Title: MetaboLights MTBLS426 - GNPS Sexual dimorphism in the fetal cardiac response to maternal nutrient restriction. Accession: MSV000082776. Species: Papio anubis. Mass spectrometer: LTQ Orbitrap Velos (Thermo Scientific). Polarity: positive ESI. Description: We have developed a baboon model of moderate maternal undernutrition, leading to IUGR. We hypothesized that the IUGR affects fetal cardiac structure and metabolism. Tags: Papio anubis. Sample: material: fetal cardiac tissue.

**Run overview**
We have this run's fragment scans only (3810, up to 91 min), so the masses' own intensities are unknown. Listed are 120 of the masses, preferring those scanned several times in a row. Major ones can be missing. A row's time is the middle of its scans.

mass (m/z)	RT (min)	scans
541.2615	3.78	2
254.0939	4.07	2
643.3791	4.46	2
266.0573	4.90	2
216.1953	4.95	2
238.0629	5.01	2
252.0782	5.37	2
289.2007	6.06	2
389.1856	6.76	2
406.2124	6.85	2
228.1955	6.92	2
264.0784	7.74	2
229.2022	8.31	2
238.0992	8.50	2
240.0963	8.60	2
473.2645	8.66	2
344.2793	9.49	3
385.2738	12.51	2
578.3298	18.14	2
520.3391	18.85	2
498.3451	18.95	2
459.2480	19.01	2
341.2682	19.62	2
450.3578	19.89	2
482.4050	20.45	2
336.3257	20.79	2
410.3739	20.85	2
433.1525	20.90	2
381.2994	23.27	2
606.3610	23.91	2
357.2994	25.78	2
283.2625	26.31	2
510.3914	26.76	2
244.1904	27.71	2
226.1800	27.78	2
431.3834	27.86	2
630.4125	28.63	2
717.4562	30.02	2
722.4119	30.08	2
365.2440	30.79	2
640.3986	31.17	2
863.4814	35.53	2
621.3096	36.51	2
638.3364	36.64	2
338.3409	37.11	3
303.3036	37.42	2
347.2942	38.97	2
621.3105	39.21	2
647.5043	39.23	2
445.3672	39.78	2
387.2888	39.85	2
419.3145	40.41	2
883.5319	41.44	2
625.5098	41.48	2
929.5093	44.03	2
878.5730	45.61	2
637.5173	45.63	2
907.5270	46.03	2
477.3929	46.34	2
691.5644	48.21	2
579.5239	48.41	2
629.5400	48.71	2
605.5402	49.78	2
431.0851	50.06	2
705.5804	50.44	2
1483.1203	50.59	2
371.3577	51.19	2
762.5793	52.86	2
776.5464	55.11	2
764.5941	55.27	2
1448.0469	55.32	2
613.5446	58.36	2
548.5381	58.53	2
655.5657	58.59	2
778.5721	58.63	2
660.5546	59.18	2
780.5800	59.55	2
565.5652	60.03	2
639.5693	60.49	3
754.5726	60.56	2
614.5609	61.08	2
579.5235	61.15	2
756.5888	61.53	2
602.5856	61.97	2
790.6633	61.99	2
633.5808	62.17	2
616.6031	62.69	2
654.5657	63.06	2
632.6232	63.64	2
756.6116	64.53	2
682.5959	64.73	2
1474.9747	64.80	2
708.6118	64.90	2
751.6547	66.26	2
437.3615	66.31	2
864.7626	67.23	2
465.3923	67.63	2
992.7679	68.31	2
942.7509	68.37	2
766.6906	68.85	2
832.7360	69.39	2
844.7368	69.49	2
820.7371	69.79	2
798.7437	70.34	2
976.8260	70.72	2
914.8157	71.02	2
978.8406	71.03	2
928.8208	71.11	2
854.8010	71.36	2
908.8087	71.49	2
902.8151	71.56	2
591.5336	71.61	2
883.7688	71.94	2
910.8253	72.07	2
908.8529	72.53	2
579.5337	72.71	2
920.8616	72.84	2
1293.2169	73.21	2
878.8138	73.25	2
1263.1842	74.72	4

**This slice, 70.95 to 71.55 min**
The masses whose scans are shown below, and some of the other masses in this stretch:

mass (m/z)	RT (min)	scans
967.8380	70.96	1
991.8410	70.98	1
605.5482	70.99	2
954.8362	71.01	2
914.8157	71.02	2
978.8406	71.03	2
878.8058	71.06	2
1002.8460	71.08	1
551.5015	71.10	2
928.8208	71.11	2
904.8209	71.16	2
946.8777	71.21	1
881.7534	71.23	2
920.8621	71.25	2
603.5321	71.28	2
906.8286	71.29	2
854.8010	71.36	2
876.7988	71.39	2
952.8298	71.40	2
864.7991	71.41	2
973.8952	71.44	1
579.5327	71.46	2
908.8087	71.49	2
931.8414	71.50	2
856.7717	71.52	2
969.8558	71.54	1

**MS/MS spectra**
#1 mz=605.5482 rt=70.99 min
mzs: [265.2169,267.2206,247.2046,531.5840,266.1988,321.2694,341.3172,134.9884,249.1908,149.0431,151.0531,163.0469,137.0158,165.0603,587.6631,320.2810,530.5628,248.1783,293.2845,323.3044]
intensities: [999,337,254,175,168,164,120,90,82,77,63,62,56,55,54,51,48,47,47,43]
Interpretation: Ion formula probably C39H73O4+. (p = 0.61).
Annotated peaks:
- 247.2046 C17H27O+
- 265.2169 C17H29O2+
- 293.2845 C20H37O+

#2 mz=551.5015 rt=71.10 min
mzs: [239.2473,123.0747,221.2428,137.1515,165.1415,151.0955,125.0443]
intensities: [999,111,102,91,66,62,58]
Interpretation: The ion is C35H67O4+. A better scan would help confirm this. Much of the strong signal is not assigned to this ion.

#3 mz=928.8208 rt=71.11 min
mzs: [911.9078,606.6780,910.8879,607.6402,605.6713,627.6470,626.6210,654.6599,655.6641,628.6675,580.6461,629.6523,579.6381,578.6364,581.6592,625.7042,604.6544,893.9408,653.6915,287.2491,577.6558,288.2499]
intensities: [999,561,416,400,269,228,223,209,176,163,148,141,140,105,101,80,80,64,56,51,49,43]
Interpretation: Ion formula probably C59H108NO6+. What was isolated is the M+2 isotope of that ion.

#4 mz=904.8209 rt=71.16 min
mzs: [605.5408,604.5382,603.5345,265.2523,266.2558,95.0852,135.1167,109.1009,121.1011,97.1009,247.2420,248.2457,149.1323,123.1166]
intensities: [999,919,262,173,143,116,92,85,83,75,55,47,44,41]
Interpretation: Ion formula probably C57H108NO6+. What was isolated is the M+2 isotope of that ion.

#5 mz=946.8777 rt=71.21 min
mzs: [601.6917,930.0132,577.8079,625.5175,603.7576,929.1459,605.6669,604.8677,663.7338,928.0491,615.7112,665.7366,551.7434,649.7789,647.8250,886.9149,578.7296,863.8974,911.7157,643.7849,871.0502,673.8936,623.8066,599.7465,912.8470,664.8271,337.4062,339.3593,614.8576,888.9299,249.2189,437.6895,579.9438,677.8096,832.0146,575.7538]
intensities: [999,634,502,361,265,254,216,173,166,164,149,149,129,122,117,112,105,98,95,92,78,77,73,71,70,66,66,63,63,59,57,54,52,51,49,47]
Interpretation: Ion formula probably C60H116NO6+.

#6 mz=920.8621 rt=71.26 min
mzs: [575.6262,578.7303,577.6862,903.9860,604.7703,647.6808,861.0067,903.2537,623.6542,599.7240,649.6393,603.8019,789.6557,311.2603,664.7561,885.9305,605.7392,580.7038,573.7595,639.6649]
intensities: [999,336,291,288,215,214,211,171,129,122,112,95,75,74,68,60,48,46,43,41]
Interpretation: Ion formula probably C58H114NO6+.

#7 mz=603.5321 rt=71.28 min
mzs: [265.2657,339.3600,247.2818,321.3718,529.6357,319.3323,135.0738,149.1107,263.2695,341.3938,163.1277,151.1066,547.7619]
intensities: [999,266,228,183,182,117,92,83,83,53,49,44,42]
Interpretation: The ion is C39H71O4+. A better scan would help confirm this. Much of the strong signal is not assigned to this ion.

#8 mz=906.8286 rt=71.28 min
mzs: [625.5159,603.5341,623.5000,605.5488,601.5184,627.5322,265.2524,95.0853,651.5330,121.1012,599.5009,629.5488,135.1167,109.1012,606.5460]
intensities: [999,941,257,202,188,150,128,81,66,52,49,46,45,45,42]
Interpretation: Low-mass fragments fit 121.1012 C9H13+, 95.0853 C7H11+.

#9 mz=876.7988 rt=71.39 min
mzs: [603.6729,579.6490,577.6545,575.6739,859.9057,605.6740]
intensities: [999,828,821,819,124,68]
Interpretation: Ion formula probably C55H106NO6+.

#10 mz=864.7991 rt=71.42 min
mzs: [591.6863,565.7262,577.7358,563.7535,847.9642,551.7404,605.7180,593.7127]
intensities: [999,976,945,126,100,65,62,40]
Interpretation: Ion formula probably C54H106NO6+.

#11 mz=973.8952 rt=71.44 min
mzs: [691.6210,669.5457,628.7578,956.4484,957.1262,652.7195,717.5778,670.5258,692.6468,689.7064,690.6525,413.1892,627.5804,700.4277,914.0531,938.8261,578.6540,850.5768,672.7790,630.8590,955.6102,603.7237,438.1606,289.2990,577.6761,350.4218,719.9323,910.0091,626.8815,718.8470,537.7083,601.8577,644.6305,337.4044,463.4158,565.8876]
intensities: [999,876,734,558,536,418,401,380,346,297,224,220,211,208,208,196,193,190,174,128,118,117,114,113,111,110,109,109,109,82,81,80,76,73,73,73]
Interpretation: Ion formula probably C62H118NO6+. What was isolated is the M+1 isotope of that ion.

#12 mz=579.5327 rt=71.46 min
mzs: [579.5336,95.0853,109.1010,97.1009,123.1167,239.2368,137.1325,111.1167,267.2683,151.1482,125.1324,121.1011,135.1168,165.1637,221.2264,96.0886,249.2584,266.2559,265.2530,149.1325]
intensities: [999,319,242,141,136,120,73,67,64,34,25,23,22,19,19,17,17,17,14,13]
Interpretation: Ion formula probably C37H71O4+.
Annotated peaks:
- 95.0853 C7H11+
- 97.1009 C7H13+
- 109.1010 C8H13+
- 111.1167 C8H15+
- 121.1011 C9H13+
- 123.1167 C9H15+
- 125.1324 C9H17+
- 135.1168 C10H15+
- 137.1325 C10H17+
- 149.1325 C11H17+
- 151.1482 C11H19+
- 165.1637 C12H21+
- 221.2264 C16H29+
- 239.2368 C16H31O+
- 249.2584 C18H33+
- 265.2530 C18H33O+
- 267.2683 C18H35O+
- 579.5336 C37H71O4+ precursor

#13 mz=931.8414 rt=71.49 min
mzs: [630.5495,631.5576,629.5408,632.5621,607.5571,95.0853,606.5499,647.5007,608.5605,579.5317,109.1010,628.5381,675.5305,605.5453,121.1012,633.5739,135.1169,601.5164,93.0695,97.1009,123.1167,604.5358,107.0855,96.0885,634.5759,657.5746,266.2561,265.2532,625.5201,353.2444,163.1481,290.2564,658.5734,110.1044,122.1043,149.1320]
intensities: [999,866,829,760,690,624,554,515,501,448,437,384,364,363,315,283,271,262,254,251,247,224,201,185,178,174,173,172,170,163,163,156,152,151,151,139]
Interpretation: Ion formula probably C58H111N2O6+. This ion alone may not settle the call. (p = 0.86).
Annotated peaks:
- 93.0695 C7H9+
- 95.0853 C7H11+
- 97.1009 C7H13+
- 107.0855 C8H11+
- 109.1010 C8H13+
- 121.1012 C9H13+
- 123.1167 C9H15+
- 135.1169 C10H15+
- 149.1320 C11H17+
- 163.1481 C12H19+
- 265.2532 C18H33O+
- 353.2444 C19H33N2O4+
- 579.5317 C37H71O4+
- 605.5453 C34H73N2O6+
- 608.5605 C38H74NO4+
- 629.5408 C40H71NO4+•
- 632.5621 C40H74NO4+
- 633.5739 C36H77N2O6+
- 634.5759 C40H76NO4+
- 657.5746 C38H77N2O6+
- 658.5734 C42H76NO4+

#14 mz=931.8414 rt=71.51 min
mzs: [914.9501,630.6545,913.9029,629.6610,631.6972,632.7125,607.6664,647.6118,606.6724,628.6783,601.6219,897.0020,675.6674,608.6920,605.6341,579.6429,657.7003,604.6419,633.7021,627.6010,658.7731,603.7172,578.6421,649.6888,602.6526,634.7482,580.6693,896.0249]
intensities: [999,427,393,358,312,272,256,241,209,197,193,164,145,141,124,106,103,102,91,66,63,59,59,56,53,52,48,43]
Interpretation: Ion formula probably C58H111N2O6+. This ion alone may not settle the call.

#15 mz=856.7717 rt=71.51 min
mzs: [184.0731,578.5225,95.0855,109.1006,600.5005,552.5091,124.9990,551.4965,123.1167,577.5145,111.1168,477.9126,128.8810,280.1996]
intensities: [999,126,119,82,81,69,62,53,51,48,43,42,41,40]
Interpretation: Low-mass fragments fit 123.1167 C9H15+, 109.1006 C8H13+, 95.0855 C7H11+.

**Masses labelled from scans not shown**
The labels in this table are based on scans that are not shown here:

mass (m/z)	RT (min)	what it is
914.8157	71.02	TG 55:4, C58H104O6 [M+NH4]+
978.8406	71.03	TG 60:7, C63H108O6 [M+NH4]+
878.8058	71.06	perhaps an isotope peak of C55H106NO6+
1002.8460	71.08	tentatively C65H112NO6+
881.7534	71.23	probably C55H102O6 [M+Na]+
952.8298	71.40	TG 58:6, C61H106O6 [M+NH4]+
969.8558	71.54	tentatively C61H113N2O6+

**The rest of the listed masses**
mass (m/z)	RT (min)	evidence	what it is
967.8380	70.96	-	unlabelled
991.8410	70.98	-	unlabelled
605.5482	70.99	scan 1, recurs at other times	tentatively C39H73O4+ (perhaps background, or a peak's tail)
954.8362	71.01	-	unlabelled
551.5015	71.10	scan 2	probably C35H67O4+ (the spectrum may be mixed)
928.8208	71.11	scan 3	perhaps an isotope peak of C59H108NO6+
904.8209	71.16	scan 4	perhaps an isotope peak of C57H108NO6+
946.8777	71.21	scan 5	tentatively C60H116NO6+
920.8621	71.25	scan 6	tentatively C58H114NO6+
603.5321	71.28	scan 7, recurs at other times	probably C39H71O4+ (the spectrum may be mixed) (perhaps background, or a peak's tail)
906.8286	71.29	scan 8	unlabelled
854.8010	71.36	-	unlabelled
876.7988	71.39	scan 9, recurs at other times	tentatively C55H106NO6+ (perhaps background, or a peak's tail)
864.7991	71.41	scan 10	tentatively C54H106NO6+
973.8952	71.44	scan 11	perhaps an isotope peak of C62H118NO6+
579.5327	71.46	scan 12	tentatively C37H71O4+
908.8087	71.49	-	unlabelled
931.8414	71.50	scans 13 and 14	tentatively C58H111N2O6+
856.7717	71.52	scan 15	unlabelled